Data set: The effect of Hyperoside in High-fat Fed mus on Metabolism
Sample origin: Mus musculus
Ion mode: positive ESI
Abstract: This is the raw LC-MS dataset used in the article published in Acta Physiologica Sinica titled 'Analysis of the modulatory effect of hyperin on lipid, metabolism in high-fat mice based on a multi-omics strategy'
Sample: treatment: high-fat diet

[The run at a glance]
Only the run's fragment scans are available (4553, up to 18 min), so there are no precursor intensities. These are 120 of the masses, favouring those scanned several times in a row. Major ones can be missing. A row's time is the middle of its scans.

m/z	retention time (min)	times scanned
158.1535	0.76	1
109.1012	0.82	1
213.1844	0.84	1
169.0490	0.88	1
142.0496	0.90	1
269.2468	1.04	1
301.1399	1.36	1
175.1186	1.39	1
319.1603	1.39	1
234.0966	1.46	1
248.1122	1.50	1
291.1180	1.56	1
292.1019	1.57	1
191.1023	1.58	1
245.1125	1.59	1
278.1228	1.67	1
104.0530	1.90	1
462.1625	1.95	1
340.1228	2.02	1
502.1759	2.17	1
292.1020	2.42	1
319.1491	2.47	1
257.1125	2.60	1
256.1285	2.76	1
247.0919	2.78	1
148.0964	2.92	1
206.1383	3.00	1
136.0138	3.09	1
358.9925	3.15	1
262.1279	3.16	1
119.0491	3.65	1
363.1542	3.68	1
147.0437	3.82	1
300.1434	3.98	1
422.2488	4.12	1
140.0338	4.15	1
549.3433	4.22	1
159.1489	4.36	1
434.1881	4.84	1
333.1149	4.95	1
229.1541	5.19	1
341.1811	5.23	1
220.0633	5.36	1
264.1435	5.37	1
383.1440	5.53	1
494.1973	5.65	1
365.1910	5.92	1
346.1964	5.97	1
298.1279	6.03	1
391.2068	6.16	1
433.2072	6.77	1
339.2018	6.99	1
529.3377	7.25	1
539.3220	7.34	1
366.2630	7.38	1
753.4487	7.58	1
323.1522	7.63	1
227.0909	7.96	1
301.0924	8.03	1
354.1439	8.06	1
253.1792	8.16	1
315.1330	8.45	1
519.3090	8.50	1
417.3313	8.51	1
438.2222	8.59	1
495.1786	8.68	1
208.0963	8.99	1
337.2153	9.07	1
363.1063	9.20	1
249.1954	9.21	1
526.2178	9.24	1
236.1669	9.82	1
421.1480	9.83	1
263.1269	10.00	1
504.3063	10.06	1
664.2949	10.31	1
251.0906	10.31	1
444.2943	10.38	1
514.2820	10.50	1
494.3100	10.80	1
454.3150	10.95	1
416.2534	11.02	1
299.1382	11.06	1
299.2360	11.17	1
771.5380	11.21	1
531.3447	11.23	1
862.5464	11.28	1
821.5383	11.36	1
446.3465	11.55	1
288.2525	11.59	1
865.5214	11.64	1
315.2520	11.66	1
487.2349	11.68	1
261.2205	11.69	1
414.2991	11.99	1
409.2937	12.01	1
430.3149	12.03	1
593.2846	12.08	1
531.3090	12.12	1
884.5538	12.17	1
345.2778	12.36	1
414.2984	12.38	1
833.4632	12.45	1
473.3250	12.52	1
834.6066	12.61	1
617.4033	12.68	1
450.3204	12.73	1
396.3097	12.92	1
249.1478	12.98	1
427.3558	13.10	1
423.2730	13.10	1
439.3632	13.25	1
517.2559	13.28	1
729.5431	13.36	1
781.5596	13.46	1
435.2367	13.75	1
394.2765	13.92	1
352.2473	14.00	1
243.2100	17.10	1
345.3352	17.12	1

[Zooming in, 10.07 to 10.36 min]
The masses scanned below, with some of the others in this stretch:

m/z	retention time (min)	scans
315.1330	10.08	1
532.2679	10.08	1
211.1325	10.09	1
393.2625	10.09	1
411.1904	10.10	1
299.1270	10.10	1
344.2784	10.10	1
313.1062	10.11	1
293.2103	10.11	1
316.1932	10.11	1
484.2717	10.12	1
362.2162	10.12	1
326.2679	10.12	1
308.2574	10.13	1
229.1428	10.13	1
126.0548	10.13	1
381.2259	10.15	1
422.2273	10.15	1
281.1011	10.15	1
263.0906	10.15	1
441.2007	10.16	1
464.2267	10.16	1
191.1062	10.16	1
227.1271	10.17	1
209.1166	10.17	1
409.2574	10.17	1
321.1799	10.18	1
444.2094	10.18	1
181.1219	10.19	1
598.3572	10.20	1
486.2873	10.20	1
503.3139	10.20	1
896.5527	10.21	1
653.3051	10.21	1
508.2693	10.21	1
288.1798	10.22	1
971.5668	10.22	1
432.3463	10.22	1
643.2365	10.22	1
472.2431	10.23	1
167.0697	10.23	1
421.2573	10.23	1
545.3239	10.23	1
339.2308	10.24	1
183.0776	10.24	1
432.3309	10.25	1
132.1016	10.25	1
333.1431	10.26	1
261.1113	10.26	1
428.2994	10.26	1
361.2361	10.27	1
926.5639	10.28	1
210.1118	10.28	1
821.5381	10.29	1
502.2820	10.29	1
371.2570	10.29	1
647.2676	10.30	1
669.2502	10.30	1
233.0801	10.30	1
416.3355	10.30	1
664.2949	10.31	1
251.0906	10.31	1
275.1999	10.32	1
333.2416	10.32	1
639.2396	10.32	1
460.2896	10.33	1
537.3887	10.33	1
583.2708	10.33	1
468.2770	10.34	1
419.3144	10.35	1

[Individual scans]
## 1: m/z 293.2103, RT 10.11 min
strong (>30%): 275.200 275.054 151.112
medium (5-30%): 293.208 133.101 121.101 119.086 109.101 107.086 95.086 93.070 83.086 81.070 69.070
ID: The ion is C18H29O3+. (p = 1.00). Class: Fatty Acyls.
Fragment ions:
- 69.070: C5H9+
- 81.070: C6H9+
- 83.086: C6H11+
- 93.070: C7H9+
- 95.086: C7H11+ (C11H18O3 lost)
- 107.086: C8H11+ (C10H18O3 lost)
- 109.101: C8H13+ (C10H16O3 lost)
- 119.086: C9H11+ (C9H18O3 lost)
- 121.101: C9H13+ (C9H16O3 lost)
- 133.101: C10H13+ (C8H16O3 lost)
- 151.112: C10H15O+ (C8H14O2 lost)
- 275.200: C18H27O2+ (H2O lost)
- 293.208: C18H29O3+ precursor

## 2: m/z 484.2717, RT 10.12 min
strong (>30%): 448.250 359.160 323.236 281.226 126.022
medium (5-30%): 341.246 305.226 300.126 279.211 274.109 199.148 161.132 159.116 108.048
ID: The ion is C25H42NO6S+. (p = 1.00). Class: Steroids and steroid derivatives.
Fragment ions:
- 108.048: C3H10NOS+
- 126.022: C2H8NO3S+
- 159.116: C12H15+
- 161.132: C12H17+
- 199.148: C15H19+
- 281.226: C21H29+
- 300.126: C14H22NO4S+ (C11H20O2 lost)
- 305.226: C23H29+
- 323.236: C23H31O+

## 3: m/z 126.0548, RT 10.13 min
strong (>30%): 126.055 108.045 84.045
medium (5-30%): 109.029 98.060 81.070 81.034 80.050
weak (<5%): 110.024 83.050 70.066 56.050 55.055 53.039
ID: The ion is C6H8NO2+. May be an in-source fragment. (p = 1.00).
Fragment ions:
- 55.055: C4H7+ (C2HNO2 lost)
- 70.066: C4H8N+ (C2O2 lost)
- 80.050: C5H6N+ (CH2O2 lost)
- 81.034: C5H5O+ (CH3NO lost)
- 84.045: C4H6NO+ (C2H2O lost)
- 98.060: C5H8NO+ (CO lost)
- 108.045: C6H6NO+ (H2O lost)
- 109.029: C6H5O2+ (NH3 lost)
- 110.024: C5H4NO2+ (CH4 lost)
- 126.055: C6H8NO2+ precursor

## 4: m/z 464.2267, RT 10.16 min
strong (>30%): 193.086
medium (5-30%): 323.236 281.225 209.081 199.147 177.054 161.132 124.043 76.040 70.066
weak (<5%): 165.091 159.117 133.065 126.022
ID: Ion formula probably C24H34NO8+. (p = 0.82).
Fragment ions:
- 133.065: C9H9O+
- 159.117: C12H15+
- 161.132: C12H17+
- 165.091: C10H13O2+
- 177.054: C10H9O3+
- 193.086: C11H13O3+
- 199.147: C15H19+
- 209.081: C11H13O4+
- 281.225: C21H29+ (C3H5NO8 lost)
- 323.236: C23H31O+ (CH3NO7 lost)

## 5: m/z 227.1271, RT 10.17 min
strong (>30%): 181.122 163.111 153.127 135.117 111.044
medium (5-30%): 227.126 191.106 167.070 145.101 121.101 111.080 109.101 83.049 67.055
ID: The ion is C12H19O4+. (p = 1.00).
Fragment ions:
- 67.055: C5H7+ (C7H12O4 lost)
- 83.049: C5H7O+ (C7H12O3 lost)
- 109.101: C8H13+ (C4H6O4 lost)
- 111.044: C6H7O2+ (C6H12O2 lost)
- 111.080: C7H11O+ (C5H8O3 lost)
- 121.101: C9H13+ (C3H6O4 lost)
- 135.117: C10H15+ (C2H4O4 lost)
- 145.101: C11H13+
- 153.127: C10H17O+ (C2H2O3 lost)
- 163.111: C11H15O+ (CH2O2 + H2O lost)
- 167.070: C9H11O3+ (C3H8O lost)
- 181.122: C11H17O2+ (CH2O2 lost)
- 191.106: C12H15O2+ (2 H2O lost)
- 227.126: C12H19O4+ precursor

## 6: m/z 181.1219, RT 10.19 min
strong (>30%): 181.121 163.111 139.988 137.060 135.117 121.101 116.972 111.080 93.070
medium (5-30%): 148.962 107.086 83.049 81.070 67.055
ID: C11H17O2+; most likely C11H16O2 as [M+H]+. No structure assigned. (p = 0.72).
Fragment ions:
- 67.055: C5H7+ (C6H10O2 lost)
- 81.070: C6H9+ (C5H8O2 lost)
- 83.049: C5H7O+ (C6H10O lost)
- 93.070: C7H9+ (C4H8O2 lost)
- 107.086: C8H11+ (C3H6O2 lost)
- 111.080: C7H11O+ (C4H6O lost)
- 121.101: C9H13+ (C2H4O2 lost)
- 135.117: C10H15+ (CH2O2 lost)
- 137.060: C8H9O2+ (C3H8 lost)
- 163.111: C11H15O+ (H2O lost)
- 181.121: C11H17O2+ precursor

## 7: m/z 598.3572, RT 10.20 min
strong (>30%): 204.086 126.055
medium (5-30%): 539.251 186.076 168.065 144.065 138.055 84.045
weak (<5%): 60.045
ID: Ion formula probably C31H52NO10+. (p = 0.78).
Fragment ions:
- 60.045: C2H6NO+
- 84.045: C4H6NO+
- 126.055: C6H8NO2+
- 138.055: C7H8NO2+
- 144.065: C6H10NO3+
- 168.065: C8H10NO3+
- 186.076: C8H12NO4+
- 204.086: C8H14NO5+

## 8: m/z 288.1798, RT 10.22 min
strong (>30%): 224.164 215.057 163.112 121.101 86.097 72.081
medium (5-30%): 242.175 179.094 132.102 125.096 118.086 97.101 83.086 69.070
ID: C14H26NO5+; most likely C14H25NO5 as [M+H]+. No structure assigned. (p = 0.99). Class: Carboxylic acids and derivatives.
Structure candidates for C14H25NO5 [M+H]+, most likely first:
- CC(C)C(NC(=O)CCCCCCCC(=O)O)C(=O)O (in silico) (0.20)
- CC(CCCC(=O)CO)CC(=O)NC(C(=O)O)C(C)C (0.04)
- something else (0.76)
Fragment ions:
- 69.070: C5H9+
- 72.081: C4H10N+
- 83.086: C6H11+
- 86.097: C5H12N+
- 97.101: C7H13+ (C7H13NO5 lost)
- 118.086: C5H12NO2+ (C9H14O3 lost)
- 121.101: C9H13+ (C5H13NO5 lost)
- 125.096: C8H13O+ (C6H13NO4 lost)
- 132.102: C6H14NO2+ (C8H12O3 lost)
- 163.112: C11H15O+
- 224.164: C13H22NO2+ (CH2O2 + H2O lost)
- 242.175: C13H24NO3+ (CH2O2 lost)

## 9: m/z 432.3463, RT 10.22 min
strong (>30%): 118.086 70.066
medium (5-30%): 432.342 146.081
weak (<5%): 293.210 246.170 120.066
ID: Ion formula probably C27H46NO3+. (p = 0.80).
Fragment ions:
- 70.066: C4H8N+
- 118.086: C5H12NO2+
- 146.081: C6H12NO3+
- 432.342: C27H46NO3+ precursor

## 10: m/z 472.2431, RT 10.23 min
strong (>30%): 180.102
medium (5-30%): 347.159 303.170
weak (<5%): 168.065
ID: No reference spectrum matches. Formula candidates: C25H34N3O6+, score 0.57. The first would be C25H33N3O6 as [M+H]+. Under C25H34N3O6+: peaks explained: 347.159 C18H23N2O5+, 303.170 C17H23N2O3+, 180.102 C10H14NO2+, 168.065 C8H10NO3+.

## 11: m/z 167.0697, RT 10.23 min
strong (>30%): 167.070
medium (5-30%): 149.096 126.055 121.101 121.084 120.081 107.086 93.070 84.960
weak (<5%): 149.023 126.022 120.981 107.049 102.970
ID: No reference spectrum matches. Formula: undetermined. Neutral losses: C2H4O2 to 107.049, C2H2O3 to 93.070. Low-mass fragments fit 126.055 C6H8NO2+, 107.086 C8H11+, 107.049 C7H7O+, 93.070 C7H9+.

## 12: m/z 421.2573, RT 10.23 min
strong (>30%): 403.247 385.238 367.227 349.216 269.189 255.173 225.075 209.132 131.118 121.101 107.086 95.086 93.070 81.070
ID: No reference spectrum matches. Formula: undetermined. Neutral losses: H2O to 403.247, 2 H2O to 385.238, 3 H2O to 367.227. Low-mass fragments fit 131.118 C6H15N2O+, 121.101 C9H13+, 107.086 C8H11+, 95.086 C7H11+, 93.070 C7H9+, 81.070 C6H9+.

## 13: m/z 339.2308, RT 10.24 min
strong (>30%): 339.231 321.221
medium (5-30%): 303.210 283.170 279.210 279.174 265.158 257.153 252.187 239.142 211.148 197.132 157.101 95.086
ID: The ion is C23H31O2+. (p = 0.99). Class: Steroids and steroid derivatives.
Fragment ions:
- 95.086: C7H11+
- 157.101: C12H13+ (C11H18O2 lost)
- 197.132: C15H17+ (C8H14O2 lost)
- 211.148: C16H19+ (C7H12O2 lost)
- 239.142: C17H19O+ (C6H12O lost)
- 252.187: C19H24+•
- 257.153: C17H21O2+ (C6H10 lost)
- 265.158: C19H21O+ (C4H10O lost)
- 279.174: C20H23O+ (C3H8O lost)
- 279.210: C21H27+ (C2H4O2 lost)
- 283.170: C19H23O2+ (C4H8 lost)
- 303.210: C23H27+ (2 H2O lost)
- 321.221: C23H29O+ (H2O lost)
- 339.231: C23H31O2+ precursor

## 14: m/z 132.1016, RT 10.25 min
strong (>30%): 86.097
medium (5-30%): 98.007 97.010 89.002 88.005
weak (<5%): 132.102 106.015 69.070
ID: The ion is C6H14NO2+. (p = 1.00). Class: Carboxylic acids and derivatives. May be an in-source fragment.
Fragment ions:
- 86.097: C5H12N+ (CH2O2 lost)
- 132.102: C6H14NO2+ precursor

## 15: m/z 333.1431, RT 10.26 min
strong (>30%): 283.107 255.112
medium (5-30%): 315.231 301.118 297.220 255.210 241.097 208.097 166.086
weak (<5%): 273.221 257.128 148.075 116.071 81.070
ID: C17H21N2O5+; most likely C17H20N2O5 as [M+H]+. No structure assigned. (p = 0.88).
Fragment ions:
- 116.071: C5H10NO2+
- 148.075: C9H10NO+ (C8H11NO4 lost)
- 166.086: C9H12NO2+ (C8H9NO3 lost)
- 208.097: C11H14NO3+ (C6H7NO2 lost)
- 241.097: C14H13N2O2+ (C3H8O3 lost)
- 255.112: C15H15N2O2+ (C2H6O3 lost)
- 257.128: C15H17N2O2+ (C2H4O3 lost)
- 283.107: C16H15N2O3+
- 301.118: C16H17N2O4+ (CH4O lost)

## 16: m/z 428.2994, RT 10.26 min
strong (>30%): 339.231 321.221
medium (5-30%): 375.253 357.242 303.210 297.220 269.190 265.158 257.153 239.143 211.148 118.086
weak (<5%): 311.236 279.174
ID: C23H42NO6+; most likely C23H38O6 as [M+NH4]+. No structure assigned. (p = 0.94). Class: Steroids and steroid derivatives.
Fragment ions:
- 211.148: C16H19+
- 297.220: C21H29O+
- 311.236: C22H31O+
- 339.231: C23H31O2+
- 357.242: C23H33O3+
- 375.253: C23H35O4+ (2 H2O + NH3 lost)

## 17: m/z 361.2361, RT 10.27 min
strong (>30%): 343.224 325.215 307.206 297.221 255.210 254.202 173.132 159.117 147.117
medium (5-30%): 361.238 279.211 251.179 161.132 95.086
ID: The ion is C22H33O4+. (p = 1.00).
Fragment ions:
- 95.086: C7H11+
- 147.117: C11H15+
- 159.117: C12H15+
- 161.132: C12H17+
- 173.132: C13H17+ (C9H16O4 lost)
- 251.179: C19H23+
- 254.202: C19H26+•
- 255.210: C19H27+ (C3H6O4 lost)
- 279.211: C21H27+
- 297.221: C21H29O+ (CH2O2 + H2O lost)
- 307.206: C22H27O+ (3 H2O lost)
- 325.215: C22H29O2+ (2 H2O lost)
- 361.238: C22H33O4+ precursor

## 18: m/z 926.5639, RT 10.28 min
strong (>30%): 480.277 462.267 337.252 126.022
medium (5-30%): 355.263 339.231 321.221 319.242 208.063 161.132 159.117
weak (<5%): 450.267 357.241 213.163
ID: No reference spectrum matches. Formula: undetermined. Low-mass fragments fit 161.132 C12H17+, 159.117 C12H15+.

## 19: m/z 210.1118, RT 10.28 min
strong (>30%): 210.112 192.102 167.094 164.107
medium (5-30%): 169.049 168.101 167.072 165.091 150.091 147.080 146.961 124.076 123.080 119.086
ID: C11H16NO3+; most likely C11H15NO3 as [M+H]+. No structure assigned. (p = 0.88).
Fragment ions:
- 119.086: C9H11+ (C2H5NO3 lost)
- 123.080: C8H11O+ (C3H5NO2 lost)
- 124.076: C7H10NO+ (C4H6O2 lost)
- 147.080: C10H11O+ (CH5NO2 lost)
- 150.091: C9H12NO+ (C2H4O2 lost)
- 164.107: C10H14NO+ (CH2O2 lost)
- 165.091: C10H13O2+ (CH3NO lost)
- 167.094: C9H13NO2+•
- 168.101: C9H14NO2+ (C2H2O lost)
- 192.102: C11H14NO2+ (H2O lost)
- 210.112: C11H16NO3+ precursor

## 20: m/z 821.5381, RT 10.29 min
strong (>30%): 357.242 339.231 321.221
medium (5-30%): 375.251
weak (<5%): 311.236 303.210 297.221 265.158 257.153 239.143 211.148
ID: The ion is C46H77O12+. (p = 0.94). Class: Steroids and steroid derivatives.
Fragment ions:
- 211.148: C16H19+
- 297.221: C21H29O+
- 321.221: C23H29O+
- 339.231: C23H31O2+
- 357.242: C23H33O3+

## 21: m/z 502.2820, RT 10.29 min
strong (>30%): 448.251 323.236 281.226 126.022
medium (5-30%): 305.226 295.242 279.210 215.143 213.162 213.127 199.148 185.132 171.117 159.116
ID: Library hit: CC(CC(=O)NCCS(=O)(=O)O)C1CCC2C3C(O)CC4CC(O)CCC4(C)C3CC(O)C12C; C25H43NO7S; [M+H]+.
Fragment ions:
- 126.022: C2H8NO3S+
- 159.116: C12H15+
- 171.117: C13H15+
- 185.132: C14H17+
- 199.148: C15H19+
- 213.127: C15H17O+
- 215.143: C15H19O+
- 295.242: C22H31+
- 305.226: C23H29+
- 323.236: C23H31O+
- 448.251: C25H38NO4S+ (3 H2O lost)

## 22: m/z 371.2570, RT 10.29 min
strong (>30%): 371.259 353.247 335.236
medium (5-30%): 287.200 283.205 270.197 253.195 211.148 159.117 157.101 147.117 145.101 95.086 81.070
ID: The ion is C24H35O3+. (p = 1.00). Class: Steroids and steroid derivatives.
Fragment ions:
- 81.070: C6H9+
- 95.086: C7H11+
- 145.101: C11H13+
- 147.117: C11H15+
- 157.101: C12H13+
- 159.117: C12H15+
- 211.148: C16H19+ (C8H16O3 lost)
- 253.195: C19H25+ (C5H10O3 lost)
- 270.197: C19H26O+•
- 283.205: C20H27O+ (C4H8O2 lost)
- 287.200: C19H27O2+ (C5H8O lost)
- 335.236: C24H31O+ (2 H2O lost)
- 353.247: C24H33O2+ (H2O lost)
- 371.259: C24H35O3+ precursor

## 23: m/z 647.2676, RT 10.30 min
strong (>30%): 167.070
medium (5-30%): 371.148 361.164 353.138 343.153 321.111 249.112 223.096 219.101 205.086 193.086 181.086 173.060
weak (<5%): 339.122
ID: C33H43O13+; most likely C33H42O13 as [M+H]+. No structure assigned. (p = 0.95).
Fragment ions:
- 167.070: C9H11O3+
- 173.060: C11H9O2+
- 181.086: C10H13O3+
- 193.086: C11H13O3+
- 205.086: C12H13O3+
- 219.101: C13H15O3+
- 223.096: C12H15O4+
- 249.112: C14H17O4+
- 321.111: C20H17O4+
- 339.122: C20H19O5+
- 343.153: C20H23O5+
- 353.138: C21H21O5+
- 361.164: C20H25O6+
- 371.148: C21H23O6+

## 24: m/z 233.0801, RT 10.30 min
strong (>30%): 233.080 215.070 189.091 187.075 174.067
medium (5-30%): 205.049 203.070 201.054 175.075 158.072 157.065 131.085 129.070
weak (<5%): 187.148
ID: The ion is C13H13O4+. (p = 1.00).
Fragment ions:
- 129.070: C10H9+ (C3H4O4 lost)
- 131.085: C10H11+ (C3H2O4 lost)
- 157.065: C11H9O+ (C2H4O3 lost)
- 174.067: C11H10O2+•
- 175.075: C11H11O2+ (C2H2O2 lost)
- 187.075: C12H11O2+ (CH2O2 lost)
- 189.091: C12H13O2+ (CO2 lost)
- 201.054: C12H9O3+ (CH4O lost)
- 203.070: C12H11O3+ (CH2O lost)
- 205.049: C11H9O4+ (C2H4 lost)
- 215.070: C13H11O3+ (H2O lost)
- 233.080: C13H13O4+ precursor

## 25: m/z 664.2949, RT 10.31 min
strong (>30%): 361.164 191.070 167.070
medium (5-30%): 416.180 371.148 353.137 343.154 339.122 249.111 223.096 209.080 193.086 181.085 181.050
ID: Comes out with scan 23, and together they fit one molecule, C33H42O13, as [M+H]+ there and [M+NH4]+ here. That would make the ion C33H46NO13+.
Fragment ions:
- 167.070: C9H11O3+
- 181.050: C9H9O4+
- 181.085: C10H13O3+
- 191.070: C11H11O3+
- 193.086: C11H13O3+
- 209.080: C11H13O4+
- 223.096: C12H15O4+
- 249.111: C14H17O4+
- 339.122: C20H19O5+
- 343.154: C20H23O5+
- 353.137: C21H21O5+
- 361.164: C20H25O6+
- 371.148: C21H23O6+

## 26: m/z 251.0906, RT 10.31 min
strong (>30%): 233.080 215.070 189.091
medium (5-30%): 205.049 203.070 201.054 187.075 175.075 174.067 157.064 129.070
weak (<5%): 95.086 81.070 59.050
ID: C13H15O5+; most likely C13H14O5 as [M+H]+. No structure assigned. (p = 0.96).
Structure candidates for C13H14O5 [M+H]+, most likely first:
- Citrinin, CC1=C2C(=COC(C)C2C)C(=O)C(C(=O)O)=C1O (0.06)
- Clearanol H, C=C1OC(=O)c2c(O)cc(OC)c(CO)c2C1C (0.04)
- something else (0.90)
Fragment ions:
- 59.050: C3H7O+ (C10H8O4 lost)
- 95.086: C7H11+ (C6H4O5 lost)
- 129.070: C10H9+ (C3H6O5 lost)
- 157.064: C11H9O+ (C2H6O4 lost)
- 174.067: C11H10O2+•
- 175.075: C11H11O2+ (C2H4O3 lost)
- 187.075: C12H11O2+ (CH2O2 + H2O lost)
- 189.091: C12H13O2+ (CH2O3 lost)
- 201.054: C12H9O3+
- 203.070: C12H11O3+ (CH4O2 lost)
- 205.049: C11H9O4+ (C2H6O lost)
- 215.070: C13H11O3+ (2 H2O lost)
- 233.080: C13H13O4+ (H2O lost)

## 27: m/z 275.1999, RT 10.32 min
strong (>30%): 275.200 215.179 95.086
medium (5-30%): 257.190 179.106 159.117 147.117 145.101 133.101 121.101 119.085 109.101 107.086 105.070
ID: The ion is C18H27O2+. (p = 1.00).
Fragment ions:
- 95.086: C7H11+ (C11H16O2 lost)
- 105.070: C8H9+ (C10H18O2 lost)
- 107.086: C8H11+ (C10H16O2 lost)
- 109.101: C8H13+ (C10H14O2 lost)
- 119.085: C9H11+ (C9H16O2 lost)
- 121.101: C9H13+ (C9H14O2 lost)
- 133.101: C10H13+ (C8H14O2 lost)
- 145.101: C11H13+ (C7H14O2 lost)
- 147.117: C11H15+ (C7H12O2 lost)
- 159.117: C12H15+ (C6H12O2 lost)
- 179.106: C11H15O2+ (C7H12 lost)
- 215.179: C16H23+ (C2H4O2 lost)
- 257.190: C18H25O+ (H2O lost)
- 275.200: C18H27O2+ precursor

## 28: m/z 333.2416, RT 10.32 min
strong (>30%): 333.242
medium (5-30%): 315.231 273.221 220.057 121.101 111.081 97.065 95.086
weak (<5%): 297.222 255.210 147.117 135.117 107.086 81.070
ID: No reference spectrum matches. Formula: undetermined. Neutral losses: H2O to 315.231, 2 H2O to 297.222, C2H4O2 to 273.221. Low-mass fragments fit 147.117 C11H15+, 135.117 C10H15+, 121.101 C9H13+, 111.081 C7H11O+, 107.086 C8H11+, 97.065 C6H9O+, 95.086 C7H11+, 81.070 C6H9+.

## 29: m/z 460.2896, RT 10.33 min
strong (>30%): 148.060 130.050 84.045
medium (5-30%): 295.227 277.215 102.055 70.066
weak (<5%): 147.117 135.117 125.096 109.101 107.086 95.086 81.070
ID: C23H42NO8+; most likely C23H41NO8 as [M+H]+. No structure assigned. (p = 0.94). Class: Carboxylic acids and derivatives.
Fragment ions:
- 70.066: C4H8N+
- 81.070: C6H9+
- 84.045: C4H6NO+
- 102.055: C4H8NO2+
- 109.101: C8H13+
- 125.096: C8H13O+
- 130.050: C5H8NO3+
- 148.060: C5H10NO4+
- 277.215: C18H29O2+ (C5H13NO6 lost)
- 295.227: C18H31O3+ (C5H11NO5 lost)

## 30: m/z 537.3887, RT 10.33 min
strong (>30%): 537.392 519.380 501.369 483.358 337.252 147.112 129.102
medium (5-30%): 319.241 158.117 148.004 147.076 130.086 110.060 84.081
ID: Level 3: C30H52N2O6 | [M+H]+ | Lys-CA or isomer | CC(CCC(=O)NC(CCCCN)C(=O)O)C1CCC2C3C(O)CC4CC(O)CCC4(C)C3CC(O)C12C The spectrum does not separate it from Lys-bMCA (CC(CCC(=O)NC(CCCCN)C(=O)O)C1CCC2C3C(O)C(O)C4CC(O)CCC4(C)C3CCC12C).
Fragment ions:
- 84.081: C5H10N+
- 129.102: C6H13N2O+
- 130.086: C6H12NO2+
- 147.112: C6H15N2O2+
- 483.358: C30H47N2O3+ (3 H2O lost)
- 501.369: C30H49N2O4+ (2 H2O lost)
- 519.380: C30H51N2O5+ (H2O lost)
- 537.392: C30H53N2O6+ precursor

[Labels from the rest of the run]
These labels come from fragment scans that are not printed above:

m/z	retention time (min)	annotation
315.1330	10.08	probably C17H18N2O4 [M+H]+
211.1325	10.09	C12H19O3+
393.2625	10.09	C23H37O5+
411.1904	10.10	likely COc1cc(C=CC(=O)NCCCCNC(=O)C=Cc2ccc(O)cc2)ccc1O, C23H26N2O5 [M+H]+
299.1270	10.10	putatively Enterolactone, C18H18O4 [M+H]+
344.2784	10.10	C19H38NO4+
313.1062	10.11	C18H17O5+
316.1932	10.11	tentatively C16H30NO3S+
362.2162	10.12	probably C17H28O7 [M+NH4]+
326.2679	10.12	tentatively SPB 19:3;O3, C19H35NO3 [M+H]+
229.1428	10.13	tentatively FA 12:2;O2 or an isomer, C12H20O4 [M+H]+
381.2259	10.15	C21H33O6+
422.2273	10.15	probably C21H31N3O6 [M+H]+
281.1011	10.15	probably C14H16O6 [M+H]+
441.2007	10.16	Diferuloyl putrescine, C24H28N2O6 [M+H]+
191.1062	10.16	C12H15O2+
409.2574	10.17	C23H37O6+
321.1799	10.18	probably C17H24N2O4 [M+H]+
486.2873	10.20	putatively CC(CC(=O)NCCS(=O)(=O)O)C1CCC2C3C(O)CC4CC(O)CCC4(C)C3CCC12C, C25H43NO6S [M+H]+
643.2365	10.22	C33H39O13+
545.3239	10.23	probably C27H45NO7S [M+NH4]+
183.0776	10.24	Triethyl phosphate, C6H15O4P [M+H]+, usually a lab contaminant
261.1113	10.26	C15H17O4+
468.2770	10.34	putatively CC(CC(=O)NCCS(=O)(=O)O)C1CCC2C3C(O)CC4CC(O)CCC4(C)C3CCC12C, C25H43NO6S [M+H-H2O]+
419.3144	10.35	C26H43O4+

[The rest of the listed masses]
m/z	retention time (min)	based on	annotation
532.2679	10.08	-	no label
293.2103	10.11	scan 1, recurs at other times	C18H29O3+ (perhaps background, or a peak's tail)
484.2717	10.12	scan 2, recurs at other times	C25H42NO6S+ (perhaps background, or a peak's tail)
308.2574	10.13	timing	probably [M+H-H2O]+ of the molecule that gives 326.2679 (tentatively SPB 19:3;O3)
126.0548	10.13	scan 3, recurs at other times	C6H8NO2+ (perhaps background, or a peak's tail)
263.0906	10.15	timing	probably [M+H-H2O]+ of the molecule that gives 281.1011 (C14H16O6)
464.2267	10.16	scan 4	tentatively C24H34NO8+
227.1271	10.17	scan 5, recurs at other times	C12H19O4+ (perhaps background, or a peak's tail)
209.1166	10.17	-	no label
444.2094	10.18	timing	probably [M+Na]+ of the molecule that gives 422.2273 (C21H31N3O6)
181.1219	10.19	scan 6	probably C11H16O2 [M+H]+
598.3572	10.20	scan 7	tentatively C31H52NO10+
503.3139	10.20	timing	probably [M+NH4]+ of the molecule that gives 486.2873 (C25H43NO6S)
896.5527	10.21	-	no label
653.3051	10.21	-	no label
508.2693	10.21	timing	probably [M+Na]+ of the molecule that gives 486.2873 (C25H43NO6S)
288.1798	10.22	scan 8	probably C14H25NO5 [M+H]+
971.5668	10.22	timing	probably [2M+H]+ of the molecule that gives 486.2873 (C25H43NO6S)
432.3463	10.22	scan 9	tentatively C27H46NO3+
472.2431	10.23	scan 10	no label
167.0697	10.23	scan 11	no label
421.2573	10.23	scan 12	no label
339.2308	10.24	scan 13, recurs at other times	C23H31O2+ (perhaps background, or a peak's tail)
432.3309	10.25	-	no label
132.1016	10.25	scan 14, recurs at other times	C6H14NO2+ (perhaps background, or a peak's tail)
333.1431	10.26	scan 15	probably C17H20N2O5 [M+H]+
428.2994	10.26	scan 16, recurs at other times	probably C23H38O6 [M+NH4]+ (perhaps background, or a peak's tail)
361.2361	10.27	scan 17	C22H33O4+
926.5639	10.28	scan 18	no label
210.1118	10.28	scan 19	probably C11H15NO3 [M+H]+
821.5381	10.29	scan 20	C46H77O12+
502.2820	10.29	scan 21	putatively CC(CC(=O)NCCS(=O)(=O)O)C1CCC2C3C(O)CC4CC(O)CCC4(C)C3CC(O)C12C, C25H43NO7S [M+H]+
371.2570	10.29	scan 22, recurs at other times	C24H35O3+ (perhaps background, or a peak's tail)
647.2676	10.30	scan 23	probably C33H42O13 [M+H]+
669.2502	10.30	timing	probably [M+Na]+ of the molecule that gives 647.2676 (C33H42O13)
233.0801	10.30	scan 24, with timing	probably [M+H-H2O]+ of the molecule that gives 251.0906 (C13H14O5)
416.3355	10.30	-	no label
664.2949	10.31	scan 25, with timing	probably [M+NH4]+ of the molecule that gives 647.2676 (C33H42O13)
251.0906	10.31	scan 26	probably C13H14O5 [M+H]+
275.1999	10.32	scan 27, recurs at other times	C18H27O2+ (perhaps background, or a peak's tail)
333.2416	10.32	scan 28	no label
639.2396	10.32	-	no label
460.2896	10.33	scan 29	probably C23H41NO8 [M+H]+
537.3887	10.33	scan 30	tentatively Lys-CA or an isomer, C30H52N2O6 [M+H]+
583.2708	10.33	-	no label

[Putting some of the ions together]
- At 10.12 min, 2 masses probably come from one molecule, tentatively SPB 19:3;O3 (C19H35NO3): 326.2679 [M+H]+ and 308.2574 [M+H-H2O]+.
- At 10.15 min, 2 masses probably come from one molecule, C21H31N3O6: 422.2273 [M+H]+ and 444.2094 [M+Na]+.
- At 10.15 min, 2 masses probably come from one molecule, C14H16O6: 281.1011 [M+H]+ and 263.0906 [M+H-H2O]+.
- At 10.20 min, 4 masses probably come from one molecule, putatively CC(CC(=O)NCCS(=O)(=O)O)C1CCC2C3C(O)CC4CC(O)CCC4(C)C3CCC12C (C25H43NO6S): 486.2873 [M+H]+, 508.2693 [M+Na]+, 503.3139 [M+NH4]+ and 971.5668 [2M+H]+.
- At 10.30 min, 3 masses probably come from one molecule, C33H42O13: 647.2676 [M+H]+, 669.2502 [M+Na]+ and 664.2949 [M+NH4]+.
- At 10.31 min, 2 masses probably come from one molecule, C13H14O5: 251.0906 [M+H]+ and 233.0801 [M+H-H2O]+.